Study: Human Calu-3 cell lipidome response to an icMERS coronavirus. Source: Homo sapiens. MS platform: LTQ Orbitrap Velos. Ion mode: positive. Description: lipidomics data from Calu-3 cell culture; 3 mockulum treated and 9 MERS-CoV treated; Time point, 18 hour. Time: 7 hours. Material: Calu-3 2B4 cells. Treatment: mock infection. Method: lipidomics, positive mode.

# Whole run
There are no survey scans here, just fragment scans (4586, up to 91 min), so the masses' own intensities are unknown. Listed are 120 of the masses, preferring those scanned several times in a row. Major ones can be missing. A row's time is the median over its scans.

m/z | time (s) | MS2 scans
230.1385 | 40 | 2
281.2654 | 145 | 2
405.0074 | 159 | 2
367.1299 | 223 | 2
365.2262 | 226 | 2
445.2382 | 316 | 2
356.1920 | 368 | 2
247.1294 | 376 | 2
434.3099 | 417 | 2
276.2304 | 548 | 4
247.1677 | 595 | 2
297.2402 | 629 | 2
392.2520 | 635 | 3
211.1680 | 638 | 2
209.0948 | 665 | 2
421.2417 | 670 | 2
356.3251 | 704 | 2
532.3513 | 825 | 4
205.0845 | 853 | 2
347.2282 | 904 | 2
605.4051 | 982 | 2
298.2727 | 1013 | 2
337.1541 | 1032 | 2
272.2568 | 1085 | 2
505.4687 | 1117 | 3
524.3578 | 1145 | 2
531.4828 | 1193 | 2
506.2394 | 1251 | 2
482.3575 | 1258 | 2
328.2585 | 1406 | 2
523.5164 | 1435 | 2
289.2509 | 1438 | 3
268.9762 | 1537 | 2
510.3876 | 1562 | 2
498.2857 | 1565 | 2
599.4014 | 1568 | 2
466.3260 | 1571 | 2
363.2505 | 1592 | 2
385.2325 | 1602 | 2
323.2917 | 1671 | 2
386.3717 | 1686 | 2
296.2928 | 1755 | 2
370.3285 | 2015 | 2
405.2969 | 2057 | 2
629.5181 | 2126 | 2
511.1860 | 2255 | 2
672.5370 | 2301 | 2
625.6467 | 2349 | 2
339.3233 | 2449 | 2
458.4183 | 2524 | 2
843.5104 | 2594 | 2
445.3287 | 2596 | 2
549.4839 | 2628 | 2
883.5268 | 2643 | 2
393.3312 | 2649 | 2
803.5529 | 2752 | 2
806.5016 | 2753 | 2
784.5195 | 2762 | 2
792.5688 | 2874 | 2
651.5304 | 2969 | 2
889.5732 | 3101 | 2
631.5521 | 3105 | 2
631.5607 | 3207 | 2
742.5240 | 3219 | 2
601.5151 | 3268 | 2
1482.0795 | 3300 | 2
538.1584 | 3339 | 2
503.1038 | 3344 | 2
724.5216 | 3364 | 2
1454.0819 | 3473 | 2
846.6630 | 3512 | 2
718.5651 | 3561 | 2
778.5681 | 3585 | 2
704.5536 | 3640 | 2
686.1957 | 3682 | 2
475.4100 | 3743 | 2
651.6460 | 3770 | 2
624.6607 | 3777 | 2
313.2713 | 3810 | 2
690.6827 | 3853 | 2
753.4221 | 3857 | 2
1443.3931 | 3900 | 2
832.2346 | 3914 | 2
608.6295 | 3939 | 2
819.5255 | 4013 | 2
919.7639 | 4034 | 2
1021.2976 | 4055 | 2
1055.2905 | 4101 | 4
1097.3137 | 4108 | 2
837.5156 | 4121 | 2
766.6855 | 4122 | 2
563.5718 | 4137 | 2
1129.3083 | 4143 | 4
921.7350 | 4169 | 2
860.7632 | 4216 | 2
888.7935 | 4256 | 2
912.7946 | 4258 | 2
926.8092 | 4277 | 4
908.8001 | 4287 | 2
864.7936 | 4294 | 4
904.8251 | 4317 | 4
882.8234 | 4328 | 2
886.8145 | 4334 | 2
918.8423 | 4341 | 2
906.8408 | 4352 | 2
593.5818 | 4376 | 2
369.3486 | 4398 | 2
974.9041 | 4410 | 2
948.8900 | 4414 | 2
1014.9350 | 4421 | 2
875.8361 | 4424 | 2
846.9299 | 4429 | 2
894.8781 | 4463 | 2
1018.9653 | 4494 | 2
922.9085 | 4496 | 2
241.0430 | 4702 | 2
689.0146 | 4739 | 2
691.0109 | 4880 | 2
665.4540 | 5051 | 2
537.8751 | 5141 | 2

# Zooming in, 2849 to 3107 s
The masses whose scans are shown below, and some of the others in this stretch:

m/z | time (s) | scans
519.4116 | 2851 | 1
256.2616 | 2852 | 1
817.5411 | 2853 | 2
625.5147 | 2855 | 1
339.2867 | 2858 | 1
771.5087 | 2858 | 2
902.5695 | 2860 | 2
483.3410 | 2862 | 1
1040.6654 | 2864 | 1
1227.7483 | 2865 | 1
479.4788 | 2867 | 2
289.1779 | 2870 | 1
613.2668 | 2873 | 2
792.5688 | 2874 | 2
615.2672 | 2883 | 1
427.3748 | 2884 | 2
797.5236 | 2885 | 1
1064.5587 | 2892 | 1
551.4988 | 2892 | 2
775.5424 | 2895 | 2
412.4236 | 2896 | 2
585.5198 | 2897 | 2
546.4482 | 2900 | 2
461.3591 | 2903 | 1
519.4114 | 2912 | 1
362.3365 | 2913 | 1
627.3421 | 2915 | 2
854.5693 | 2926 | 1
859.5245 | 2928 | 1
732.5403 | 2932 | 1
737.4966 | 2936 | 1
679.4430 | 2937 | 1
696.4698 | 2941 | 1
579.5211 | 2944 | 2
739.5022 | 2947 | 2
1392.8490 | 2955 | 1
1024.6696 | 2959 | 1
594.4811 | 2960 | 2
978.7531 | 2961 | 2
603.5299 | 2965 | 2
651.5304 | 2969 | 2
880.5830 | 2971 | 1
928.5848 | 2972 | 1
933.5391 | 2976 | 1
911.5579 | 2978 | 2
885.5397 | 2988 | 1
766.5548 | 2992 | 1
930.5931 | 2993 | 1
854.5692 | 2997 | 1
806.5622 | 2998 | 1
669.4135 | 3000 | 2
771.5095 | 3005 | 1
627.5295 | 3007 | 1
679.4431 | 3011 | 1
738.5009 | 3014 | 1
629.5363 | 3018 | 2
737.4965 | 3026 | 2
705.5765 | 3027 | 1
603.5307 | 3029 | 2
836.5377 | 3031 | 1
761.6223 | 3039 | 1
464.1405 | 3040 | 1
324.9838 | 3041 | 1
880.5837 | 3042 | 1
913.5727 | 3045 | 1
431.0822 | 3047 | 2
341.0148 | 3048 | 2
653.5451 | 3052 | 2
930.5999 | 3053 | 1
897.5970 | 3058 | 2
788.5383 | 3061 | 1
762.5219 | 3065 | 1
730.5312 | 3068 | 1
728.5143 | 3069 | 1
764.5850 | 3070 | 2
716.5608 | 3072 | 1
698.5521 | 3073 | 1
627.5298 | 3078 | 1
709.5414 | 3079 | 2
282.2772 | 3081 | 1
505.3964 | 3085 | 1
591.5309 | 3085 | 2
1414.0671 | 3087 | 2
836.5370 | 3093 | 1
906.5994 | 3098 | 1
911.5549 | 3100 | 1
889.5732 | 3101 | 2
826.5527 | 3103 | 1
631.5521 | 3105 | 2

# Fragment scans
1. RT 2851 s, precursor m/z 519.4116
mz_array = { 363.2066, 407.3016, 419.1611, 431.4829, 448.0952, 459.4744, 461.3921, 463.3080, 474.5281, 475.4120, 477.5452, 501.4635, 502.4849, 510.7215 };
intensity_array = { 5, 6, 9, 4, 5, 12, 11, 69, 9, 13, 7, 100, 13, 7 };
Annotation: Ion formula probably C31H55N2O4+. A better scan would help confirm this. Much of the strong signal is not assigned to this ion.

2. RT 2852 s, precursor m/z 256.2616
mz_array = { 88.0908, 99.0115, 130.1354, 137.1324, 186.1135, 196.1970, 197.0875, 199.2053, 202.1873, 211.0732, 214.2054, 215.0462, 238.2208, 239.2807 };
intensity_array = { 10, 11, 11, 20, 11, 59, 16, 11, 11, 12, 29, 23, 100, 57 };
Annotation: Ion formula probably C16H34NO+. Much of the strong signal is not assigned to this ion.

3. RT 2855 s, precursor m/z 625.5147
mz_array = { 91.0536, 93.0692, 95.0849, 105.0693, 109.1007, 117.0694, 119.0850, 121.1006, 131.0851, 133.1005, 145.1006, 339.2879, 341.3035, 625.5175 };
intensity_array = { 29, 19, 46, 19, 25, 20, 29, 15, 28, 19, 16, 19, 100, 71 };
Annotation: Ion formula probably C41H69O4+.
Peak assignments:
- 625.5175: precursor
- 341.3035: C21H41O3+
- 339.2879: C21H39O3+
- 145.1006: C11H13+
- 133.1005: C10H13+
- 131.0851: C10H11+
- 121.1006: C9H13+
- 119.0850: C9H11+
- 117.0694: C9H9+
- 109.1007: C8H13+
- 105.0693: C8H9+
- 95.0849: C7H11+
- 93.0692: C7H9+
- 91.0536: C7H7+

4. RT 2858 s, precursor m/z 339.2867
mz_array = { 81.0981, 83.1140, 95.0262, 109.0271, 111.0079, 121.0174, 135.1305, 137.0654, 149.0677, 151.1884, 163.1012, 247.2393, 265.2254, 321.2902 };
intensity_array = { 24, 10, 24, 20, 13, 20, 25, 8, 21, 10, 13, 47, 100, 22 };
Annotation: The ion is C21H39O3+. A better scan would help confirm this. Much of the strong signal is not assigned to this ion.

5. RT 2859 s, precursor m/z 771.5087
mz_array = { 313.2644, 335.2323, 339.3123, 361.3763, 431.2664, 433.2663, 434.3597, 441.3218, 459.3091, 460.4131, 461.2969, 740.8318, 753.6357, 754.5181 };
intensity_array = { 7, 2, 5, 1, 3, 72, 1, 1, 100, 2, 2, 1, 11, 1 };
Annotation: Ion formula probably C40H77NaO10P+. A better scan would help confirm this.

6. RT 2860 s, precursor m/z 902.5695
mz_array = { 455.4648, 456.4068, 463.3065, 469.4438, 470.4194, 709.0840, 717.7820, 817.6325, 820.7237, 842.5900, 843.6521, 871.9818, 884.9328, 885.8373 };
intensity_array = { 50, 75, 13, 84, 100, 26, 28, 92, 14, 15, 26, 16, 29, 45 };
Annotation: Ion formula probably C47H85NO13P+. A better scan would help confirm this.

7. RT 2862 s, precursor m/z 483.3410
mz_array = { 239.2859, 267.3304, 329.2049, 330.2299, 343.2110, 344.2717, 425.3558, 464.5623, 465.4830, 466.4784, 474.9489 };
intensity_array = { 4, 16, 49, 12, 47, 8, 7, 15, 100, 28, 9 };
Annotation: The ion is C29H48NaO4+. A better scan would help confirm this.

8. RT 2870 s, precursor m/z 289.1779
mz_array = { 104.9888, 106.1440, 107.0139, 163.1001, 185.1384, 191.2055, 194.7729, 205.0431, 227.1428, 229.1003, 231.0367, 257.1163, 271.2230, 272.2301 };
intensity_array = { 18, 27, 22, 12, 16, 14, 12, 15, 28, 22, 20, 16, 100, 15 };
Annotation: Ion formula probably C18H25O3+. Much of the strong signal is not assigned to this ion.

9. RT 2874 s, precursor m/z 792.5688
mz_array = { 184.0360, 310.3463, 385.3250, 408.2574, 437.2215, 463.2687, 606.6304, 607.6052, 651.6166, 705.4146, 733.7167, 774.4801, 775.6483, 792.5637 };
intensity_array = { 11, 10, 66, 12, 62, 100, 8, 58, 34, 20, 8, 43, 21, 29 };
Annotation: Ion formula probably C42H83NO10P+.

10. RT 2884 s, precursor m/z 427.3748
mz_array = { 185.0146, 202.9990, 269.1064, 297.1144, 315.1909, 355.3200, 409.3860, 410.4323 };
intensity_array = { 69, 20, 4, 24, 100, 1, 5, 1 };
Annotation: The ion is C26H51O4+. A better scan would help confirm this. Much of the strong signal is not assigned to this ion.

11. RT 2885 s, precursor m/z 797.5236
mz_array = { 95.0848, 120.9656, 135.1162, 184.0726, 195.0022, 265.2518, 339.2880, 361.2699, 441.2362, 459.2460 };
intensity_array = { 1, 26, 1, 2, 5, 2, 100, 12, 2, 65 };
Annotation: Ion formula probably C42H79NaO10P+.
Peak assignments:
- 459.2460: C21H41NaO7P+
- 361.2699: C21H38NaO3+
- 339.2880: C21H39O3+
- 195.0022: C3H9NaO6P+

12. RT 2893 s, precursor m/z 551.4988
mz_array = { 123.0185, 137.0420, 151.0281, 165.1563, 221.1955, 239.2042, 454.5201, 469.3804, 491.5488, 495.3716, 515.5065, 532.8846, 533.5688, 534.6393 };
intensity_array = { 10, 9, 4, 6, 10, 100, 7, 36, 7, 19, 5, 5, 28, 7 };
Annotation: The ion is C35H67O4+. A better scan would help confirm this.

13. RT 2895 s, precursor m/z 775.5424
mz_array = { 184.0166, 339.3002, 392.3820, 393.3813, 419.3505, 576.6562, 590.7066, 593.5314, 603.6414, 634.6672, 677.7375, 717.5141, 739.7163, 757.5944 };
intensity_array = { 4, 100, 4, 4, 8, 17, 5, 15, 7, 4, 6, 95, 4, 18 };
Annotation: Ion formula probably C42H80O10P+. A better scan would help confirm this. Much of the strong signal is not assigned to this ion.

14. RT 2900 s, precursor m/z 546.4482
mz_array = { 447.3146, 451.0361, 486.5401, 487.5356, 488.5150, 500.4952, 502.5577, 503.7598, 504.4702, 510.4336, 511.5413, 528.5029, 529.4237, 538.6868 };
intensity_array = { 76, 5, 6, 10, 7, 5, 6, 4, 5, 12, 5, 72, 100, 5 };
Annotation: Ion formula probably C34H60NO4+.

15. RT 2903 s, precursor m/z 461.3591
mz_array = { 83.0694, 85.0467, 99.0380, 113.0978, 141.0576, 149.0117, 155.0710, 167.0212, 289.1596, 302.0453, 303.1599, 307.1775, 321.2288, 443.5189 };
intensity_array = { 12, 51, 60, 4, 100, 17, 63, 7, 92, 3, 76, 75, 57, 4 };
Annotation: The ion is C29H49O4+. A better scan would help confirm this. Much of the strong signal is not assigned to this ion.

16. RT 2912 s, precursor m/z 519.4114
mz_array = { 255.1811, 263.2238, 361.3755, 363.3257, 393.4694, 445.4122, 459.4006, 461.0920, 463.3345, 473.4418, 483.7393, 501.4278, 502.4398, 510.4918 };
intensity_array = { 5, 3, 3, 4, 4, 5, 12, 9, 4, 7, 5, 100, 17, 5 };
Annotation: Ion formula probably C31H55N2O4+. A better scan would help confirm this.

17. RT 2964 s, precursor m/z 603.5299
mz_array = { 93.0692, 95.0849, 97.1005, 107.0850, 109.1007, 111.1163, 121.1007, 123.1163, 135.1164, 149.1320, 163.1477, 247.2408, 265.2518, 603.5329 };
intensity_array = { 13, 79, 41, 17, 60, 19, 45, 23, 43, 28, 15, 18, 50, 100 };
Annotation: Likely formula C39H72O5 ([M+H-H2O]+, ion C39H71O4+). Likely class: Glycerolipids.
Peak assignments:
- 603.5329: precursor
- 265.2518: C18H33O+
- 247.2408: C18H31+
- 163.1477: C12H19+
- 149.1320: C11H17+
- 135.1164: C10H15+
- 123.1163: C9H15+
- 121.1007: C9H13+
- 111.1163: C8H15+
- 109.1007: C8H13+
- 107.0850: C8H11+
- 97.1005: C7H13+
- 95.0849: C7H11+
- 93.0692: C7H9+

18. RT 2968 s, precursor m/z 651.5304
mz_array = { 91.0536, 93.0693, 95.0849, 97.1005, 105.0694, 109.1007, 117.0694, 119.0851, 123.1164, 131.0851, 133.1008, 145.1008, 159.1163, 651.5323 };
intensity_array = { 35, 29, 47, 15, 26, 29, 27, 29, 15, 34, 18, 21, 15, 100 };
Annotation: Likely formula C43H72O5 ([M+H-H2O]+, ion C43H71O4+). Likely class: Glycerolipids.
Peak assignments:
- 651.5323: precursor
- 159.1163: C12H15+
- 145.1008: C11H13+
- 133.1008: C10H13+
- 131.0851: C10H11+
- 123.1164: C9H15+
- 119.0851: C9H11+
- 117.0694: C9H9+
- 109.1007: C8H13+
- 105.0694: C8H9+
- 97.1005: C7H13+
- 95.0849: C7H11+
- 93.0693: C7H9+
- 91.0536: C7H7+

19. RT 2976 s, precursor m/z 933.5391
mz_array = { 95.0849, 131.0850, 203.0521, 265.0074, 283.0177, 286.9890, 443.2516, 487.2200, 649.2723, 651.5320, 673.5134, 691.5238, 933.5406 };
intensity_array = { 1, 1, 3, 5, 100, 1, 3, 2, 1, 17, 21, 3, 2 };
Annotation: [M+Na]+ of PI 40:6, C49H83O13P.
Peak assignments:
- 933.5406: precursor
- 283.0177: C6H13NaO9P+
- 265.0074: C6H11NaO8P+

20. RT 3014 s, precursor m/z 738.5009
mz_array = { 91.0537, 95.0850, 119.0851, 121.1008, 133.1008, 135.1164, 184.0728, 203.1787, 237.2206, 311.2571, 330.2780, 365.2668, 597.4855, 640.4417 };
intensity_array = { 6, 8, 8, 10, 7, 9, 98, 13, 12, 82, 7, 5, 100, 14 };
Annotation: The ion is C41H73NO8P+. Likely class: Glycerophospholipids.
Peak assignments:
- 640.4417: C36H65O7P+•
- 597.4855: C39H65O4+
- 365.2668: C22H37O4+
- 330.2780: C22H36NO+
- 311.2571: C19H35O3+
- 237.2206: C16H29O+
- 203.1787: C15H23+
- 184.0728: C5H15NO4P+
- 135.1164: C10H15+
- 133.1008: C10H13+
- 121.1008: C9H13+
- 119.0851: C9H11+
- 95.0850: C7H11+
- 91.0537: C7H7+

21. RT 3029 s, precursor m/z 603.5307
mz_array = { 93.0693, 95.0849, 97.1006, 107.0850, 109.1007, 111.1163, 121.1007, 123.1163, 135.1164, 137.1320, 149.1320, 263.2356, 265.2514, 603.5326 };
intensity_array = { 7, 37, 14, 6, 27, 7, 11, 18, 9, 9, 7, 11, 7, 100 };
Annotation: Likely formula C39H72O5 ([M+H-H2O]+, ion C39H71O4+). Likely class: Glycerolipids.
Peak assignments:
- 603.5326: precursor
- 265.2514: C18H33O+
- 263.2356: C18H31O+
- 149.1320: C11H17+
- 137.1320: C10H17+
- 135.1164: C10H15+
- 123.1163: C9H15+
- 121.1007: C9H13+
- 111.1163: C8H15+
- 109.1007: C8H13+
- 107.0850: C8H11+
- 97.1006: C7H13+
- 95.0849: C7H11+
- 93.0693: C7H9+

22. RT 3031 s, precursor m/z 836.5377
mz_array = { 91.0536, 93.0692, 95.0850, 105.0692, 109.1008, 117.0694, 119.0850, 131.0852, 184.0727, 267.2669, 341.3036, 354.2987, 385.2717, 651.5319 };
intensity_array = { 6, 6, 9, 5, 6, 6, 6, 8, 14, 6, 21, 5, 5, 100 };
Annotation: phosphatidylserine; PS 40:6; C46H78NO10P; [M+H]+.
Peak assignments:
- 354.2987: C21H40NO3+
- 341.3036: C21H41O3+
- 267.2669: C18H35O+
- 131.0852: C10H11+
- 119.0850: C9H11+
- 117.0694: C9H9+
- 109.1008: C8H13+
- 105.0692: C8H9+
- 95.0850: C7H11+
- 93.0692: C7H9+
- 91.0536: C7H7+

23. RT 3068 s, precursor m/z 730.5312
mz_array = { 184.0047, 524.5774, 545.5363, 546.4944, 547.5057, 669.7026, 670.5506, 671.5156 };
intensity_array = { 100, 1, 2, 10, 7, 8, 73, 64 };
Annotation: Ion formula probably C40H77NO8P+. A better scan would help confirm this.

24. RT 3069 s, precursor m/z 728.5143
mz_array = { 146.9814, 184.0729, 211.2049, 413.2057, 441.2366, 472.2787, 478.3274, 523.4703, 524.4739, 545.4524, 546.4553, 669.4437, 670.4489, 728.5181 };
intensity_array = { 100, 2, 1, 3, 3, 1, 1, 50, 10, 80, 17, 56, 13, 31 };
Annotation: Likely formula C38H76NO8P ([M+Na]+, ion C38H76NNaO8P+). Likely class: Glycerophospholipids.
Peak assignments:
- 728.5181: precursor
- 669.4437: C35H67NaO8P+ (loss of C3H9N)
- 523.4703: C33H63O4+
- 146.9814: C2H5NaO4P+

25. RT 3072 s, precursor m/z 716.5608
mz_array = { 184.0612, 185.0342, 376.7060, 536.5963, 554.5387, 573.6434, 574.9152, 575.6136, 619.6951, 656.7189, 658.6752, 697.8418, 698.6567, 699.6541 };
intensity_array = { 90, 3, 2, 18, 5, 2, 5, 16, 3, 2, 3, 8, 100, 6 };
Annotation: Ion formula probably C40H78NO9+. A better scan would help confirm this. Much of the strong signal is not assigned to this ion.

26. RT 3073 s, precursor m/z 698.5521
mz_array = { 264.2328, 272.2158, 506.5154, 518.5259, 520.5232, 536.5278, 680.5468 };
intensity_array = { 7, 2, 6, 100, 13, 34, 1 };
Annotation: Likely inorganic or metal-containing ion.

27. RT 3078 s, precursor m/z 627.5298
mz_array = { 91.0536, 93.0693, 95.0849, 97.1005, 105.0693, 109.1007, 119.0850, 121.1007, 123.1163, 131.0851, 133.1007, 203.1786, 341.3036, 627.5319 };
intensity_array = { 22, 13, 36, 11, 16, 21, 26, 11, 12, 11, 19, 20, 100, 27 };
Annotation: Ion formula probably C41H71O4+.
Peak assignments:
- 627.5319: precursor
- 341.3036: C21H41O3+
- 203.1786: C15H23+
- 133.1007: C10H13+
- 131.0851: C10H11+
- 123.1163: C9H15+
- 121.1007: C9H13+
- 119.0850: C9H11+
- 109.1007: C8H13+
- 105.0693: C8H9+
- 97.1005: C7H13+
- 95.0849: C7H11+
- 93.0693: C7H9+
- 91.0536: C7H7+

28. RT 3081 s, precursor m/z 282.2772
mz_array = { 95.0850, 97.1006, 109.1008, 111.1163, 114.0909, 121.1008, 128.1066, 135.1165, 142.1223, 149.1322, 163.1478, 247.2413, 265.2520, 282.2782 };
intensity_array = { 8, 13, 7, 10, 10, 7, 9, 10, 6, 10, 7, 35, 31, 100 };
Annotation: Tentatively the lipid FA 18:1 amide (C18H35NO, [M+H]+).
Peak assignments:
- 282.2782: precursor
- 265.2520: C18H33O+ (loss of NH3)
- 247.2413: C18H31+ (loss of H2O + NH3)
- 149.1322: C11H17+
- 142.1223: C8H16NO+
- 135.1165: C10H15+
- 128.1066: C7H14NO+
- 121.1008: C9H13+
- 114.0909: C6H12NO+
- 111.1163: C8H15+
- 109.1008: C8H13+
- 97.1006: C7H13+
- 95.0850: C7H11+

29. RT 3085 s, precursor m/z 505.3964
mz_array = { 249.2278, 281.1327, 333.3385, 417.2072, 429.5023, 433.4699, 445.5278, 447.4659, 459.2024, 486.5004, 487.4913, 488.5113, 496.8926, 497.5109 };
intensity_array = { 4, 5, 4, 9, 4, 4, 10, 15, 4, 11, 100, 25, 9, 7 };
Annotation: The ion is C30H53N2O4+. A better scan would help confirm this. Much of the strong signal is not assigned to this ion.

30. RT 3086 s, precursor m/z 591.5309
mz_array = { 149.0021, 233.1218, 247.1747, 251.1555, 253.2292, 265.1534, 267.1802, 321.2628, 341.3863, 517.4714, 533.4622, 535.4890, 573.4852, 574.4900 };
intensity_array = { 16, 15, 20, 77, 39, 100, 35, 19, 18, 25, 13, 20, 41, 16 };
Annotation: The ion is C38H71O4+. A better scan would help confirm this.

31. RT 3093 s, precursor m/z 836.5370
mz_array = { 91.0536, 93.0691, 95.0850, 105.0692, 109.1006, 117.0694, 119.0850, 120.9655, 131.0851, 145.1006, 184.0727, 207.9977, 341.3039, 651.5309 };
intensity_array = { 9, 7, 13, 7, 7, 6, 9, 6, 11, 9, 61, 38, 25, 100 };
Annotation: The ion is C46H79NO10P+. Likely class: Glycerophospholipids.
Peak assignments:
- 341.3039: C21H41O3+
- 184.0727: C5H15NO4P+
- 145.1006: C11H13+
- 131.0851: C10H11+
- 119.0850: C9H11+
- 117.0694: C9H9+
- 109.1006: C8H13+
- 105.0692: C8H9+
- 95.0850: C7H11+
- 93.0691: C7H9+
- 91.0536: C7H7+

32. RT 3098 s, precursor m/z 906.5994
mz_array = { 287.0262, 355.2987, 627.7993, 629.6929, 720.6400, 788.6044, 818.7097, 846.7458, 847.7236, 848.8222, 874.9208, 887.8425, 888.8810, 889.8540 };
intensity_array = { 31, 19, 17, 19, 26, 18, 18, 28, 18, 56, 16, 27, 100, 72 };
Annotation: Ion formula probably C47H89NO13P+. A better scan would help confirm this. Much of the strong signal is not assigned to this ion.

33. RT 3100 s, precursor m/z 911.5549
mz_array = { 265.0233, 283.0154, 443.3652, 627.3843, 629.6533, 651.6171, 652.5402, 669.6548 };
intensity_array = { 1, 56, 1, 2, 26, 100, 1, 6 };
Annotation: Ion formula probably C47H85NaO13P+. A better scan would help confirm this.

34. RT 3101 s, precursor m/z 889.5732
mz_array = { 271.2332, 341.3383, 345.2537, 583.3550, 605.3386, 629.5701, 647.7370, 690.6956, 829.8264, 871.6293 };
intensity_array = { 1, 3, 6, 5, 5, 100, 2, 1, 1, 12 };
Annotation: Likely formula C47H85O13P ([M+H]+, ion C47H86O13P+). Likely class: Glycerophospholipids. A better scan would help confirm this.
Peak assignments:
- 629.5701: C38H77O6+
- 345.2537: C19H38O3P+

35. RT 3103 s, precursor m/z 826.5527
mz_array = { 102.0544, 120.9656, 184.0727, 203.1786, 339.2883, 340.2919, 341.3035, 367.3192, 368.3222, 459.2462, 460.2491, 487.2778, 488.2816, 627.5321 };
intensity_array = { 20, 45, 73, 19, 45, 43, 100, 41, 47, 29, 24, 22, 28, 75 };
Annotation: Likely formula C45H80NO10P ([M+H]+, ion C45H81NO10P+).
Chance of each structure for C45H80NO10P [M+H]+:
- CCCCCC=CCC=CCC=CCC=CCCCC(=O)OC(COC(=O)CCCCCCCCCCCCCCCCC)COP(=O)(O)OCCNCC(=O)O: 0.14
- other: 0.86
Peak assignments:
- 627.5321: C41H71O4+
- 367.3192: C23H43O3+
- 341.3035: C21H41O3+
- 339.2883: C21H39O3+
- 203.1786: C15H23+
- 184.0727: C5H15NO4P+
- 102.0544: C4H8NO2+

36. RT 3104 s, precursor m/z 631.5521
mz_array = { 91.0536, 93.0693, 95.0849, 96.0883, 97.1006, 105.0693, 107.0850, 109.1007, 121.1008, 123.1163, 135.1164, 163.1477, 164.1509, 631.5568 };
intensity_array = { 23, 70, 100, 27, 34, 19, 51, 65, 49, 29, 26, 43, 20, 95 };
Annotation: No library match. Ranked ion formulas (unconfirmed): C43H71N2O+, score 0.14. Fragments with one fitting formula: 163.1477 C12H19+, 135.1164 C10H15+, 123.1163 C9H15+, 121.1008 C9H13+, 109.1007 C8H13+, 107.0850 C8H11+, 105.0693 C8H9+, 97.1006 C7H13+, 95.0849 C7H11+, 93.0693 C7H9+, 91.0536 C7H7+.

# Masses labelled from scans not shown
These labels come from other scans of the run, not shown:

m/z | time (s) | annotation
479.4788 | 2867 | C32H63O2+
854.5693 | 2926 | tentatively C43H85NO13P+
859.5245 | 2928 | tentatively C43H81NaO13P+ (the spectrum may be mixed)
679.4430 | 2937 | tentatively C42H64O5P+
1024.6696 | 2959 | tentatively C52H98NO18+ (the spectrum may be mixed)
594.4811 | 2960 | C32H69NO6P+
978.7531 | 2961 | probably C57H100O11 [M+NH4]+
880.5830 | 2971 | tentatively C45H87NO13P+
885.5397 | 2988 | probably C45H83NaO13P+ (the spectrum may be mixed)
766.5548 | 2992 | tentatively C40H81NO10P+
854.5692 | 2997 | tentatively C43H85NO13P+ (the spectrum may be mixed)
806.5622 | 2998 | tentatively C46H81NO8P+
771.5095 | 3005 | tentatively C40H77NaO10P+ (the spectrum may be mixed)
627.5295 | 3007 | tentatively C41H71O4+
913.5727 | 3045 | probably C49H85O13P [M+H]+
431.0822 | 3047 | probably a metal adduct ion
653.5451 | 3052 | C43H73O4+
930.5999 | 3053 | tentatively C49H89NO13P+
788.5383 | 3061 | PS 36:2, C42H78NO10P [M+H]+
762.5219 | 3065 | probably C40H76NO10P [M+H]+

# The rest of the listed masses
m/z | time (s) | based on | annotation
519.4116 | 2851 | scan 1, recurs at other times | tentatively C31H55N2O4+ (the spectrum may be mixed) (perhaps background, or a peak's tail)
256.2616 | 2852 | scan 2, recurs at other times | tentatively C16H34NO+ (the spectrum may be mixed) (perhaps background, or a peak's tail)
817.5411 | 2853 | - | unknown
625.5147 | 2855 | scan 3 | tentatively C41H69O4+
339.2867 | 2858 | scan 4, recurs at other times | probably C21H39O3+ (the spectrum may be mixed) (perhaps background, or a peak's tail)
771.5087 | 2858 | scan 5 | tentatively C40H77NaO10P+
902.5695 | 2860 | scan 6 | tentatively C47H85NO13P+
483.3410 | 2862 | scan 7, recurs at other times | probably C29H48NaO4+ (perhaps background, or a peak's tail)
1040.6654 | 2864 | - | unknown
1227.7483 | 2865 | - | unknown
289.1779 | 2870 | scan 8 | tentatively C18H25O3+ (the spectrum may be mixed)
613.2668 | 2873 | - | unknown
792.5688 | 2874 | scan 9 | tentatively C42H83NO10P+
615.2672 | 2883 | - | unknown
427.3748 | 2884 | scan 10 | probably C26H51O4+ (the spectrum may be mixed)
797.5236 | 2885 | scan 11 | tentatively C42H79NaO10P+
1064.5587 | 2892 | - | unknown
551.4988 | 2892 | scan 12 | probably C35H67O4+
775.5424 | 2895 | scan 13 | tentatively C42H80O10P+ (the spectrum may be mixed)
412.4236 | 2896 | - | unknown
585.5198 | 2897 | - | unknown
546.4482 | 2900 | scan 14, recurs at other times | tentatively C34H60NO4+ (perhaps background, or a peak's tail)
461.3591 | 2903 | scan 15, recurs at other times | probably C29H49O4+ (the spectrum may be mixed) (perhaps background, or a peak's tail)
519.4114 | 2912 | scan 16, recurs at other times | tentatively C31H55N2O4+ (perhaps background, or a peak's tail)
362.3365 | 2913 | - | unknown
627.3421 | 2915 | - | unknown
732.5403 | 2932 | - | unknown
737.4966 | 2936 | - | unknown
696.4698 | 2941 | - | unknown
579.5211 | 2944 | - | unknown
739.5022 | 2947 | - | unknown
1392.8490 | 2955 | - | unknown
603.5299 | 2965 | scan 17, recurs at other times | probably C39H72O5 [M+H-H2O]+ (perhaps background, or a peak's tail)
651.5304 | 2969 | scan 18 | probably C43H72O5 [M+H-H2O]+
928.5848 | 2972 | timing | probably [M+NH4]+ of the molecule that gives 933.5391 (PI 40:6)
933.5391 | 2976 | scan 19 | PI 40:6, C49H83O13P [M+Na]+
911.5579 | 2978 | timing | probably [M+H]+ of the molecule that gives 933.5391 (PI 40:6)
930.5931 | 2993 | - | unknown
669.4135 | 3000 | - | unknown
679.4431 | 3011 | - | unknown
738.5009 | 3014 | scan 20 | C41H73NO8P+
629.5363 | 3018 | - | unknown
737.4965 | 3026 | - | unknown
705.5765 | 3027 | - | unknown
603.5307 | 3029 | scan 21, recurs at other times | probably C39H72O5 [M+H-H2O]+ (perhaps background, or a peak's tail)
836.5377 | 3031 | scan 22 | PS 40:6, C46H78NO10P [M+H]+
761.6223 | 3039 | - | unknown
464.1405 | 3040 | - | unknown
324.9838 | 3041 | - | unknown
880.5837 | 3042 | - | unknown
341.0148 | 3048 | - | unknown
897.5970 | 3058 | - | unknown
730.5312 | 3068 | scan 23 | tentatively C40H77NO8P+
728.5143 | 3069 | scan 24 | probably C38H76NO8P [M+Na]+
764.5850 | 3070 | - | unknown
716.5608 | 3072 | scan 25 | tentatively C40H78NO9+ (the spectrum may be mixed)
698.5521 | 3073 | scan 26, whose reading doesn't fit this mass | unknown
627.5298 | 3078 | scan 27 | tentatively C41H71O4+
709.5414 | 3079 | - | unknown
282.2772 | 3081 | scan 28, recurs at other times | tentatively FA 18:1 amide, C18H35NO [M+H]+, usually a lab contaminant (perhaps background, or a peak's tail)
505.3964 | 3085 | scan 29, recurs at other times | probably C30H53N2O4+ (the spectrum may be mixed) (perhaps background, or a peak's tail)
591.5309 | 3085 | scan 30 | probably C38H71O4+
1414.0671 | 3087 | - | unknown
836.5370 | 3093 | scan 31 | C46H79NO10P+
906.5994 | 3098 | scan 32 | tentatively C47H89NO13P+ (the spectrum may be mixed)
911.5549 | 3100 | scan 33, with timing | probably [M+Na]+ of the molecule that gives 889.5732 (C47H85O13P)
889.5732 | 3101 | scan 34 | probably C47H85O13P [M+H]+
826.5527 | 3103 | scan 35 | probably C45H80NO10P [M+H]+
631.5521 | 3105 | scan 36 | unknown

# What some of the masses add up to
- At 2976 s, 3 masses probably come from one molecule, PI 40:6 (C49H83O13P): 933.5391 [M+Na]+, 911.5579 [M+H]+ and 928.5848 [M+NH4]+.
- At 3101 s, 2 masses probably come from one molecule, C47H85O13P: 889.5732 [M+H]+ and 911.5549 [M+Na]+.